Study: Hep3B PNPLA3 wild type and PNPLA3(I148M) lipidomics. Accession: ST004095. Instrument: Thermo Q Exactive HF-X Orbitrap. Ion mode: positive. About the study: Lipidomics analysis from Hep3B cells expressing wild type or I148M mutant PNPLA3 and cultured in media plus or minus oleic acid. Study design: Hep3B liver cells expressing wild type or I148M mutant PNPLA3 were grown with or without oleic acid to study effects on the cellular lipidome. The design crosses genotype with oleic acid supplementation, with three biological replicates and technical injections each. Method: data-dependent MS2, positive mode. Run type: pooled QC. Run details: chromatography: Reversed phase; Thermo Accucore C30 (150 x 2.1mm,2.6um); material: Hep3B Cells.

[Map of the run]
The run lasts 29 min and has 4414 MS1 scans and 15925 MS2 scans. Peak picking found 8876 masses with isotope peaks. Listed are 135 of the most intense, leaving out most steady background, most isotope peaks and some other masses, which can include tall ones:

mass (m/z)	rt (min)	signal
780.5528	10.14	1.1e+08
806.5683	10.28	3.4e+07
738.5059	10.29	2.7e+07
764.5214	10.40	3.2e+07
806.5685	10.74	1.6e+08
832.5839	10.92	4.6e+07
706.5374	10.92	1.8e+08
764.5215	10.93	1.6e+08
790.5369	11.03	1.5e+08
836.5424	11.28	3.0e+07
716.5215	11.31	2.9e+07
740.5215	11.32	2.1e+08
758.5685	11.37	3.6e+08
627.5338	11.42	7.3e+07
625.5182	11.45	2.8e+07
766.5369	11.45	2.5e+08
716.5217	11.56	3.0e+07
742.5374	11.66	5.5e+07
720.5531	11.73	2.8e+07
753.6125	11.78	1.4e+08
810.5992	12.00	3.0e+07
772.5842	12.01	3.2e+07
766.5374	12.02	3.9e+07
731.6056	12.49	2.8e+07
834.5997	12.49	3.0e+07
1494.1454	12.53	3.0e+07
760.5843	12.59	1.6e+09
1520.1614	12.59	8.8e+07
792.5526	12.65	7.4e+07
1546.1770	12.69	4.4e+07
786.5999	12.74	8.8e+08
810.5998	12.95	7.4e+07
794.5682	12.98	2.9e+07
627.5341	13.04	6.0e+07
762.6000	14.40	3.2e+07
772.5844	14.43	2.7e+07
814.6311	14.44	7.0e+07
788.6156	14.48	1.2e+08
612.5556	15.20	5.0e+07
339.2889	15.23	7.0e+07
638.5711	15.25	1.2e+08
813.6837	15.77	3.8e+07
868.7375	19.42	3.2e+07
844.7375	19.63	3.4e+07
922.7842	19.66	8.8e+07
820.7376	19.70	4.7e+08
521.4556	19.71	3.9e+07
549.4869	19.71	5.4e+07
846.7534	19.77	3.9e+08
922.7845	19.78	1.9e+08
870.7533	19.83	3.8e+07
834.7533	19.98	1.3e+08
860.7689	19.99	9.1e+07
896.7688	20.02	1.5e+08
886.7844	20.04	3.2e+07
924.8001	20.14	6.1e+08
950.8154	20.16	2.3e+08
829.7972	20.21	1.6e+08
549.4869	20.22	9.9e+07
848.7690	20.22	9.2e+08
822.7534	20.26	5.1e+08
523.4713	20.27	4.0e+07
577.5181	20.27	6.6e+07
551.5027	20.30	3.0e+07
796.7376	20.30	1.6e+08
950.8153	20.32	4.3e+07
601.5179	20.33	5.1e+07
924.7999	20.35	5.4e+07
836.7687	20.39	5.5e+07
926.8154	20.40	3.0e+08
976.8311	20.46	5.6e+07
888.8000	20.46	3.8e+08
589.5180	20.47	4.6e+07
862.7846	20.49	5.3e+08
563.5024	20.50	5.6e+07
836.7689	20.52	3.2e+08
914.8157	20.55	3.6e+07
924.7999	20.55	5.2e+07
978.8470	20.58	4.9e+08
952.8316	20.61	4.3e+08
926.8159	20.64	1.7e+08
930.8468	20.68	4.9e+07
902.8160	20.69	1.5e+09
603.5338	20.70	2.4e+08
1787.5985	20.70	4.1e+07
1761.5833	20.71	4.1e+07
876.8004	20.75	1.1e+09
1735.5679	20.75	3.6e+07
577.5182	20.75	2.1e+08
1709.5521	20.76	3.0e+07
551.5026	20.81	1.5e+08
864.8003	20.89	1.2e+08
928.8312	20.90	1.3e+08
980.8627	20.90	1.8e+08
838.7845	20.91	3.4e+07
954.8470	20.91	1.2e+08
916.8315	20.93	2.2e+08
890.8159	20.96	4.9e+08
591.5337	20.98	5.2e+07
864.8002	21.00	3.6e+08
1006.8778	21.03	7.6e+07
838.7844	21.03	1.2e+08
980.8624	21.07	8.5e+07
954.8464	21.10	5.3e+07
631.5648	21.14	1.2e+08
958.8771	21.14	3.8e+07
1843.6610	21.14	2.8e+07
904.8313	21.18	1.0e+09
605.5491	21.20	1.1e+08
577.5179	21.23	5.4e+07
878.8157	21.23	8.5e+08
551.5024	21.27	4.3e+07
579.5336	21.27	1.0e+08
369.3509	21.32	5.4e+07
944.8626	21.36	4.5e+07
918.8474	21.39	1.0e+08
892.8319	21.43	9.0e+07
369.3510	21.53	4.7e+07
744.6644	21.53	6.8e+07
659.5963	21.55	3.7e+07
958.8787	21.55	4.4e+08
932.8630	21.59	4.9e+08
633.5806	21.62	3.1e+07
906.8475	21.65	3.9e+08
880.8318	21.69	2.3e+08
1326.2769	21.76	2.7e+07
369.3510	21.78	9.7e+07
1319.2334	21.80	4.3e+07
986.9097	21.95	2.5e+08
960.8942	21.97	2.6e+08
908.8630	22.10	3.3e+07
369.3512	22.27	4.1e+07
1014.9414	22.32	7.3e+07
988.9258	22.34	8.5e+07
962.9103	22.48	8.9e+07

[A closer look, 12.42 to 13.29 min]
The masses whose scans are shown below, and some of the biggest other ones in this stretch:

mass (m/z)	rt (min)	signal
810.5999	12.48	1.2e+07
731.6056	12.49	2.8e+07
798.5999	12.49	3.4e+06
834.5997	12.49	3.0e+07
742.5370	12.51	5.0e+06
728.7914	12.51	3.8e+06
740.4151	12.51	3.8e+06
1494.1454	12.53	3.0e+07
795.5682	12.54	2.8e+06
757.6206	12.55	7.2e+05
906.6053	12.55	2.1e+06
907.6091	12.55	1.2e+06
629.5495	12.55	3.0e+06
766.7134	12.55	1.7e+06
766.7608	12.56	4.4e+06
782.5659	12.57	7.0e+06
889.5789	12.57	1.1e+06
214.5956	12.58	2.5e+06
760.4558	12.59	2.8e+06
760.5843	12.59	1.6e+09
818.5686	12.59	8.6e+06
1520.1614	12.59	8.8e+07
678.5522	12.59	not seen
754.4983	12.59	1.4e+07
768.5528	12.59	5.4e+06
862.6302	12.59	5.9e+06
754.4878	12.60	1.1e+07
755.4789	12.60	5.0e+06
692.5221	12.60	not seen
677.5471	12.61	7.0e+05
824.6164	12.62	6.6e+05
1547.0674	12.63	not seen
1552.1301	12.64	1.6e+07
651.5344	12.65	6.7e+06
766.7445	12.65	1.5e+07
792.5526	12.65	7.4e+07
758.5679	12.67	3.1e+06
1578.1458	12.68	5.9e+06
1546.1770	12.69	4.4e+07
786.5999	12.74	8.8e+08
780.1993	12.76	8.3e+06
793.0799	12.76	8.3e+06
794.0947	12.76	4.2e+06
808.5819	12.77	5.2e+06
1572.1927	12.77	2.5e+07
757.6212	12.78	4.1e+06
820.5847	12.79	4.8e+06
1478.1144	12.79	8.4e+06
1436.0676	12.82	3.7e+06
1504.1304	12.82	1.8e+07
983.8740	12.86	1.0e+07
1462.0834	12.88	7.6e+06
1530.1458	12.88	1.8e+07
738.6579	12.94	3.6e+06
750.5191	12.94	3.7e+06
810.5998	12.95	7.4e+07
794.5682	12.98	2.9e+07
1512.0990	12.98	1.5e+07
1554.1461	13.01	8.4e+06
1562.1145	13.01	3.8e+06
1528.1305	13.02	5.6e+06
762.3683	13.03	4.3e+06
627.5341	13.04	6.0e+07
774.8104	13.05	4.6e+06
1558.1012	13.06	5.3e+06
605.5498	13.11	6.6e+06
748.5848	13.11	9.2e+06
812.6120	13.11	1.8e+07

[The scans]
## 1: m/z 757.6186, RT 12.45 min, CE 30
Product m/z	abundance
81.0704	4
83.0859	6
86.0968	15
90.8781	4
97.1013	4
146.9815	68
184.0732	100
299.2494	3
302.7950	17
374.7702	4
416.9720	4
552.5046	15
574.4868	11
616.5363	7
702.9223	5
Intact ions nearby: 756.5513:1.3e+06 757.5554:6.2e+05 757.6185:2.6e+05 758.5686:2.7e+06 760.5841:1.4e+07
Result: Lipid SM 38:2;O2 (C43H85N2O6P, [M+H]+); chains and positions are not fixed.
Annotated peaks:
  184.0732 C5H15NO4P+
  97.1013 C7H13+
  86.0968 C5H12N+
  83.0859 C6H11+
  81.0704 C6H9+

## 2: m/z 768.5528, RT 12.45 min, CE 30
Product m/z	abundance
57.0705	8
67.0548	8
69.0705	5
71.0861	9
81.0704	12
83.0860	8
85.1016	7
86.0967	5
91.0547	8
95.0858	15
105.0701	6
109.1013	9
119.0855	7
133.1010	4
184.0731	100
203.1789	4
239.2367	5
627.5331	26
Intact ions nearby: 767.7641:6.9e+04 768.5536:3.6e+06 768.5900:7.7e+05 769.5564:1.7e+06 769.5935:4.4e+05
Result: Composition C43H79NO8P+; not identified further. Likely class: Glycerophospholipids.
Annotated peaks:
  239.2367 C16H31O+
  203.1789 C15H23+
  184.0731 C5H15NO4P+
  133.1010 C10H13+
  119.0855 C9H11+
  109.1013 C8H13+
  105.0701 C8H9+
  95.0858 C7H11+
  91.0547 C7H7+
  86.0967 C5H12N+
  85.1016 C6H13+
  83.0860 C6H11+
  81.0704 C6H9+
  71.0861 C5H11+
  69.0705 C5H9+
  67.0548 C5H7+
  57.0705 C4H9+

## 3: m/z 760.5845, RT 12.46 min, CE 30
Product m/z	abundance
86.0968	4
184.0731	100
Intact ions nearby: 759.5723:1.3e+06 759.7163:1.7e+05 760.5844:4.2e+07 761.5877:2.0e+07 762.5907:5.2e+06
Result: C42H83NO8P+; most likely C42H82NO8P as [M+H]+. No structure assigned. Likely class: Glycerophospholipids.
Annotated peaks:
  184.0731 C5H15NO4P+
  86.0968 C5H12N+

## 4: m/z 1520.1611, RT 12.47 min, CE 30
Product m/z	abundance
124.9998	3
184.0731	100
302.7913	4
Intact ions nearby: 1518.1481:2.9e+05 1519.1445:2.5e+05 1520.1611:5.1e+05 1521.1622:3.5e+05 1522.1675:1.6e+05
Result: Comes out with scan 3, and together they fit one molecule, C42H82NO8P, as [M+H]+ there and [2M+H]+ here. Likely the lipid PC 34:1 (C42H82NO8P, [2M+H]+). This ion alone may not settle the call.
Annotated peaks:
  184.0731 C5H15NO4P+

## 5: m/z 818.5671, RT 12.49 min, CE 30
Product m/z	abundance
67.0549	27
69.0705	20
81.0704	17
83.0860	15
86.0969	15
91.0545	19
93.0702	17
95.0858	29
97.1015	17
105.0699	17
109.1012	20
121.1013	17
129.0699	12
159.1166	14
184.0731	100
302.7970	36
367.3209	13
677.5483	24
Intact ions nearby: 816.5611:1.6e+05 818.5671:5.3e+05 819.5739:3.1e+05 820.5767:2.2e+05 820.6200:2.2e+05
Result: Ion formula probably C47H81NO8P+. Likely class: Glycerophospholipids.
Annotated peaks:
  367.3209 C23H43O3+
  184.0731 C5H15NO4P+
  159.1166 C12H15+
  129.0699 C10H9+
  121.1013 C9H13+
  109.1012 C8H13+
  105.0699 C8H9+
  97.1015 C7H13+
  95.0858 C7H11+
  93.0702 C7H9+
  91.0545 C7H7+
  86.0969 C5H12N+
  83.0860 C6H11+
  81.0704 C6H9+
  69.0705 C5H9+
  67.0549 C5H7+

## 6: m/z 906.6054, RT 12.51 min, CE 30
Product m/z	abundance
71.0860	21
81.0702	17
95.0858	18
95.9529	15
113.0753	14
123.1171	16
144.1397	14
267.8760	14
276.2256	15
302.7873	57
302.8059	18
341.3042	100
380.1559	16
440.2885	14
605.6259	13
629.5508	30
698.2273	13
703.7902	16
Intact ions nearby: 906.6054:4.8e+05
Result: Ion formula probably C47H89NO13P+.

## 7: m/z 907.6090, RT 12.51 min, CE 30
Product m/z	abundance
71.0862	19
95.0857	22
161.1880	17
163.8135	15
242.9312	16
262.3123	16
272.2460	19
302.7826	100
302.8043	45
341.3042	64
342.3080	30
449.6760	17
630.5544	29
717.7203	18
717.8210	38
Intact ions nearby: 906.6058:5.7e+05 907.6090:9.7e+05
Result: Ion formula probably C47H89NO13P+. What was isolated is the M+1 isotope of that ion.

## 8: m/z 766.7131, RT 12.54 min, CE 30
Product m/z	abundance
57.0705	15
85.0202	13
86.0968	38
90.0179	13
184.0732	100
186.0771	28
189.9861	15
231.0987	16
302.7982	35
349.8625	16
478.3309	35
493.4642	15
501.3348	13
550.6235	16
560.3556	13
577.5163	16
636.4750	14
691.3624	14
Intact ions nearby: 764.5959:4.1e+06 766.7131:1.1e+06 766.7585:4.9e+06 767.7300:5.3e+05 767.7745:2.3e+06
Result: Not annotated. The spectrum may be mixed.

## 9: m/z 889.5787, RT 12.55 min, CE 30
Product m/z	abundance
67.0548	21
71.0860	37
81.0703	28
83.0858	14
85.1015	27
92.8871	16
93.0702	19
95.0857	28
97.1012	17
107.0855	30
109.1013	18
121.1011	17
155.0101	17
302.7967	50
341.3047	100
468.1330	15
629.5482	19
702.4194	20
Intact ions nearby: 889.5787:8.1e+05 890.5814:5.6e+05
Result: Ion formula probably C47H86O13P+. This ion alone may not settle the call.
Annotated peaks:
  155.0101 C3H8O5P+
  121.1011 C9H13+
  109.1013 C8H13+
  107.0855 C8H11+
  97.1012 C7H13+
  95.0857 C7H11+
  93.0702 C7H9+
  85.1015 C6H13+
  83.0858 C6H11+
  81.0703 C6H9+
  71.0860 C5H11+
  67.0548 C5H7+

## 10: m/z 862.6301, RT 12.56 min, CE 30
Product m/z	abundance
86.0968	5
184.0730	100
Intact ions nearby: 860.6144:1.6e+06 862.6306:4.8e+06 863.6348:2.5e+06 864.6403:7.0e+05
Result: C50H89NO8P+; most likely C50H88NO8P as [M+H]+. No structure assigned. Likely class: Glycerophospholipids.
Annotated peaks:
  184.0730 C5H15NO4P+
  86.0968 C5H12N+

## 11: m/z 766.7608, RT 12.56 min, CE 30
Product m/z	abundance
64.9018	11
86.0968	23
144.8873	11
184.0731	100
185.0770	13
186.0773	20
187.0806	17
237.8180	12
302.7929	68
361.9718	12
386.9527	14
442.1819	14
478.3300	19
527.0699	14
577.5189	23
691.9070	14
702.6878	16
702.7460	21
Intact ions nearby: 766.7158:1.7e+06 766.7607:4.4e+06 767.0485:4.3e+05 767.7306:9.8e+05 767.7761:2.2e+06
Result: Precursor loses CH2O2 + H2O to 702.7460.

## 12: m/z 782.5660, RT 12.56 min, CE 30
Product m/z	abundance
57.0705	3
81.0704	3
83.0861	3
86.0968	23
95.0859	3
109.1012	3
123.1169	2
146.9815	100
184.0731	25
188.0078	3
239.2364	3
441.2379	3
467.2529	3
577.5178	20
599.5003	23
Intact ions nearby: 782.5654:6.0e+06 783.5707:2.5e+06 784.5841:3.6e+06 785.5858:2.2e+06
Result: Elutes with scan 3, and the two masses fit one molecule, C42H82NO8P, as [M+H]+ there and [M+Na]+ here. Lipid PC 34:1 (C42H82NO8P, [M+Na]+); chains and positions are not fixed.
Annotated peaks:
  577.5178 C35H70NaO4+
  146.9815 C2H5NaO4P+
  86.0968 C5H12N+

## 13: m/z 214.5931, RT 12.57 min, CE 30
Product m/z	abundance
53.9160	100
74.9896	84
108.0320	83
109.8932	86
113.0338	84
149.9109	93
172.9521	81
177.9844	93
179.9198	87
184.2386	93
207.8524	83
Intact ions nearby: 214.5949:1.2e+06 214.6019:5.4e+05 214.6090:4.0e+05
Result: Likely inorganic or metal-containing ion.

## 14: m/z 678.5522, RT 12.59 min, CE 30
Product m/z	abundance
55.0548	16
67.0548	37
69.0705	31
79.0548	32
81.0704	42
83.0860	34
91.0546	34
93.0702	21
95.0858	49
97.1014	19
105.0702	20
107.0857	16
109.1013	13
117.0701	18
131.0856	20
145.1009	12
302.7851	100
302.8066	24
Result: Unassigned.

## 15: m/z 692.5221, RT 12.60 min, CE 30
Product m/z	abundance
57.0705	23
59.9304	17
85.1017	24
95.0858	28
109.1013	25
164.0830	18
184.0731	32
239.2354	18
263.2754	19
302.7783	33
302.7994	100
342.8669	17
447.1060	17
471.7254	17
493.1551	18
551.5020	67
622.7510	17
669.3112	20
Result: Composition C37H75NO8P+; not identified further. Some main peaks are unassigned, so the spectrum may be mixed.

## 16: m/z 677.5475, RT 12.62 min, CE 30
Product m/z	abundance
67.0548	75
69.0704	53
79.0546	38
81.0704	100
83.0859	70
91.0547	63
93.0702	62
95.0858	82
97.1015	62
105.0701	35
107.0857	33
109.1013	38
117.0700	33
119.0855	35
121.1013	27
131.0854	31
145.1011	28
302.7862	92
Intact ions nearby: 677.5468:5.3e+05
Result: Not annotated.

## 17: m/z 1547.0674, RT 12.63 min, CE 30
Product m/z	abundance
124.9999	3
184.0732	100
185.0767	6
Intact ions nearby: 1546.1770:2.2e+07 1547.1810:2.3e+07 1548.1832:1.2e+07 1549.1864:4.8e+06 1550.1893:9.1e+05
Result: Ion formula probably C87H154NO17P2+. Likely class: Glycerophospholipids.
Annotated peaks:
  184.0732 C5H15NO4P+

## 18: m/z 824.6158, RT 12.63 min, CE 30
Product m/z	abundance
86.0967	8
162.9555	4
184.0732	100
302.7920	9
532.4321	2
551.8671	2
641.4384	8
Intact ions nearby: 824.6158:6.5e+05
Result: Composition C47H87NO8P+; not identified further. Likely class: Glycerophospholipids.
Annotated peaks:
  184.0732 C5H15NO4P+
  86.0967 C5H12N+

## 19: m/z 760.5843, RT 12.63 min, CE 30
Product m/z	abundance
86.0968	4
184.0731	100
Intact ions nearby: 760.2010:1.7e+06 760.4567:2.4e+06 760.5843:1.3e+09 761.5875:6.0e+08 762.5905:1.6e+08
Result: Elutes with scan 4, and the two masses fit one molecule, C42H82NO8P, as [2M+H]+ there and [M+H]+ here. That would make the ion C42H83NO8P+.
Annotated peaks:
  184.0731 C5H15NO4P+

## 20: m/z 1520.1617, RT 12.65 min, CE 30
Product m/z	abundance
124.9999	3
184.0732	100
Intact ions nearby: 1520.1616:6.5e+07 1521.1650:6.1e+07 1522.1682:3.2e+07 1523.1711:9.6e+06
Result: Appears at about the same time as scan 3, and the two masses fit one molecule, C42H82NO8P, as [M+H]+ there and [2M+H]+ here. Likely the lipid PC 34:1 (C42H82NO8P, [2M+H]+). This ion alone may not settle the call.
Annotated peaks:
  184.0732 C5H15NO4P+

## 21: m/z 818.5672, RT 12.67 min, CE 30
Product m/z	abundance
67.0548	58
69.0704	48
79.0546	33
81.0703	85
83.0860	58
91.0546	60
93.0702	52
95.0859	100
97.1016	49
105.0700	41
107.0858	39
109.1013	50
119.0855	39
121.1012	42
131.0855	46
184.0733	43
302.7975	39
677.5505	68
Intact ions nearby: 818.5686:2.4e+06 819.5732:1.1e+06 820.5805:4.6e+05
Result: Composition C47H81NO8P+; not identified further. Likely class: Glycerophospholipids.
Annotated peaks:
  184.0733 C5H15NO4P+
  131.0855 C10H11+
  121.1012 C9H13+
  119.0855 C9H11+
  109.1013 C8H13+
  107.0858 C8H11+
  105.0700 C8H9+
  97.1016 C7H13+
  95.0859 C7H11+
  93.0702 C7H9+
  91.0546 C7H7+
  83.0860 C6H11+
  81.0703 C6H9+
  79.0546 C6H7+
  69.0704 C5H9+
  67.0548 C5H7+

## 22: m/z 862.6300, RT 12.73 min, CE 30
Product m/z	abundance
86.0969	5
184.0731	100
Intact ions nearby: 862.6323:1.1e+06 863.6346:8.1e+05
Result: PC 42:6, C50H88NO8P, [M+H]+; phosphatidylcholine by its class-specific fragments. Sum composition; the individual chains are not resolved.
Annotated peaks:
  184.0731 C5H15NO4P+
  86.0969 C5H12N+

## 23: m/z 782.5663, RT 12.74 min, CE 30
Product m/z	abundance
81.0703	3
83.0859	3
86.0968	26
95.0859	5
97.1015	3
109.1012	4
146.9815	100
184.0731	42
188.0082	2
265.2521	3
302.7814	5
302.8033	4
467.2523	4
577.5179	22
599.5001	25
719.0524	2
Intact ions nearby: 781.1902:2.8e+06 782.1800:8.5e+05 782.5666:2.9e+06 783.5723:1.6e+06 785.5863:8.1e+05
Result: This mass peaks at the same time as that of scan 3, and the two masses fit one molecule, C42H82NO8P, as [M+H]+ there and [M+Na]+ here. Lipid PC 34:1 (C42H82NO8P, [M+Na]+); chains and positions are not fixed.
Annotated peaks:
  577.5179 C35H70NaO4+
  146.9815 C2H5NaO4P+
  95.0859 C7H11+
  86.0968 C5H12N+

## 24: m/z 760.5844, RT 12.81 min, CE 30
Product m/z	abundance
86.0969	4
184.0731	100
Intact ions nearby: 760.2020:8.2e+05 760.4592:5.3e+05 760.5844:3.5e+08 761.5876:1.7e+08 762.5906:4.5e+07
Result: This mass peaks at the same time as that of scan 4, and the two masses fit one molecule, C42H82NO8P, as [2M+H]+ there and [M+H]+ here. So this ion is probably C42H83NO8P+.
Annotated peaks:
  184.0731 C5H15NO4P+

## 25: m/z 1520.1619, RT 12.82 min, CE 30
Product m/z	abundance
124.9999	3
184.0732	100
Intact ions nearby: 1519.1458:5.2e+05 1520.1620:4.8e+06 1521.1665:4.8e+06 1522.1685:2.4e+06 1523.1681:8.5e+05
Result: This mass peaks at the same time as that of scan 3, and the two masses fit one molecule, C42H82NO8P, as [M+H]+ there and [2M+H]+ here. Likely the lipid PC 34:1 (C42H82NO8P, [2M+H]+). This ion alone may not settle the call.
Annotated peaks:
  184.0732 C5H15NO4P+

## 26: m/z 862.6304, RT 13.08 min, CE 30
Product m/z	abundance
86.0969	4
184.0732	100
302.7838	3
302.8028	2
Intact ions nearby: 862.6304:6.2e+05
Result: PC 42:6, C50H88NO8P, [M+H]+; phosphatidylcholine by its class-specific fragments. Sum composition; the individual chains are not resolved.
Annotated peaks:
  184.0732 C5H15NO4P+
  86.0969 C5H12N+

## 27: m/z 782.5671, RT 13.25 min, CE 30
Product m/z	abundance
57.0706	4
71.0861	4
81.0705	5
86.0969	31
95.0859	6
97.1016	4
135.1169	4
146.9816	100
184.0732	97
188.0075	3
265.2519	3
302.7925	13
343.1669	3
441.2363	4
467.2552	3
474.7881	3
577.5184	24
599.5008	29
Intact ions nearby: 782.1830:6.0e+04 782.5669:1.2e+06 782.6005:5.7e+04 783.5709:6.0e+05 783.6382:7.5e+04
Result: This mass peaks at the same time as that of scan 3, and the two masses fit one molecule, C42H82NO8P, as [M+H]+ there and [M+Na]+ here. So this ion is probably C42H82NNaO8P+.
Annotated peaks:
  599.5008 C37H68NaO4+
  577.5184 C35H70NaO4+
  146.9816 C2H5NaO4P+
  97.1016 C7H13+
  95.0859 C7H11+
  86.0969 C5H12N+
  81.0705 C6H9+
  57.0706 C4H9+

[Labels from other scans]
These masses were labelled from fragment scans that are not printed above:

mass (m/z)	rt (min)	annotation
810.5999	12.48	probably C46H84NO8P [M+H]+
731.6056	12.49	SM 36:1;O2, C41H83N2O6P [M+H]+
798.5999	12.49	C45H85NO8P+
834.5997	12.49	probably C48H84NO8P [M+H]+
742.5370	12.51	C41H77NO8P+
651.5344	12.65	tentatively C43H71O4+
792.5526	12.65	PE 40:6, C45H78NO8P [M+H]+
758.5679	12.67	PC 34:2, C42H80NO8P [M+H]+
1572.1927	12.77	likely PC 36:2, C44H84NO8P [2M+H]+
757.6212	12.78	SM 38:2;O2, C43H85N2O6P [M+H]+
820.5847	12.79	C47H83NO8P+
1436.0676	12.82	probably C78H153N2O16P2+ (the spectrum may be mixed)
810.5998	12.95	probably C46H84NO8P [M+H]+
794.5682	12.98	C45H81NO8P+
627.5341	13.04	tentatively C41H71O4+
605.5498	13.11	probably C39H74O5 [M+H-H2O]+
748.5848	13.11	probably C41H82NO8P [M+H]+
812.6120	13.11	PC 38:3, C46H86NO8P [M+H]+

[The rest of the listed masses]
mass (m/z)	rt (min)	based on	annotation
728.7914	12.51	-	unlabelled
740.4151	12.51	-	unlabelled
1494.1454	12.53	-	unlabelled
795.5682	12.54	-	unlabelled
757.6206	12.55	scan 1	SM 38:2;O2, C43H85N2O6P [M+H]+
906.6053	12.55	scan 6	tentatively C47H89NO13P+
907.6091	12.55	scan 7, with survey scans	probably an isotope peak of 906.6053
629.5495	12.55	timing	probably an in-source fragment of the molecule that gives 906.6053 (tentatively C47H89NO13P+)
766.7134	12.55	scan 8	unlabelled
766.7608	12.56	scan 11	unlabelled
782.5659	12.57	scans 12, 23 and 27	PC 34:1, C42H82NO8P [M+Na]+
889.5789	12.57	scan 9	tentatively C47H86O13P+
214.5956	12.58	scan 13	probably an inorganic or metal-containing ion
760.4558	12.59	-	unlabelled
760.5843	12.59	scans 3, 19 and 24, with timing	probably [M+H]+ of the molecule that gives 782.5659 (PC 34:1)
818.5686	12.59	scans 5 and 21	tentatively C47H81NO8P+
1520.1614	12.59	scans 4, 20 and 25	likely PC 34:1, C42H82NO8P [2M+H]+
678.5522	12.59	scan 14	unlabelled
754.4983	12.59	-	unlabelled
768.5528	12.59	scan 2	C43H79NO8P+
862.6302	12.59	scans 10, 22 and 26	PC 42:6, C50H88NO8P [M+H]+
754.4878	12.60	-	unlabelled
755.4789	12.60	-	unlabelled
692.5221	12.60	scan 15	probably C37H75NO8P+ (the spectrum may be mixed) (not in the survey scan, so doubtful)
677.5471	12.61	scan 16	unlabelled
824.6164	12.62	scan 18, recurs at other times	C47H87NO8P+ (perhaps background, or a peak's tail)
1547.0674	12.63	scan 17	tentatively C87H154NO17P2+ (not in the survey scan, so doubtful)
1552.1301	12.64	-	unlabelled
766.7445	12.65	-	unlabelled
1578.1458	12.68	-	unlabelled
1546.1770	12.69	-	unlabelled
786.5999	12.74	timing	probably [M+H]+ of the molecule that gives 1572.1927 (likely PC 36:2)
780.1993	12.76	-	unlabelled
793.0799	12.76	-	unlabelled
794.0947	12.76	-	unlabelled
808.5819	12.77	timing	probably [M+Na]+ of the molecule that gives 1572.1927 (likely PC 36:2)
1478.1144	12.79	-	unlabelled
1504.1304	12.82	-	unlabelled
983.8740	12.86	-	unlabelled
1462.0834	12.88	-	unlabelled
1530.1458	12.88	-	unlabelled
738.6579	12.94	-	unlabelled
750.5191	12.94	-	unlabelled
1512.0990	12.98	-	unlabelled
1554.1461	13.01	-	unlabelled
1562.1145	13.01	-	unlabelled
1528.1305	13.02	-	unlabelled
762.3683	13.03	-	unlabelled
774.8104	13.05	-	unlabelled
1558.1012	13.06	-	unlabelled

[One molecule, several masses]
- At 12.57 min, 2 masses probably come from one molecule, PC 34:1 (C42H82NO8P): 782.5659 [M+Na]+ and 760.5843 [M+H]+.
- At 12.77 min, 3 masses probably come from one molecule, likely PC 36:2 (C44H84NO8P): 1572.1927 [2M+H]+, 786.5999 [M+H]+ and 808.5819 [M+Na]+.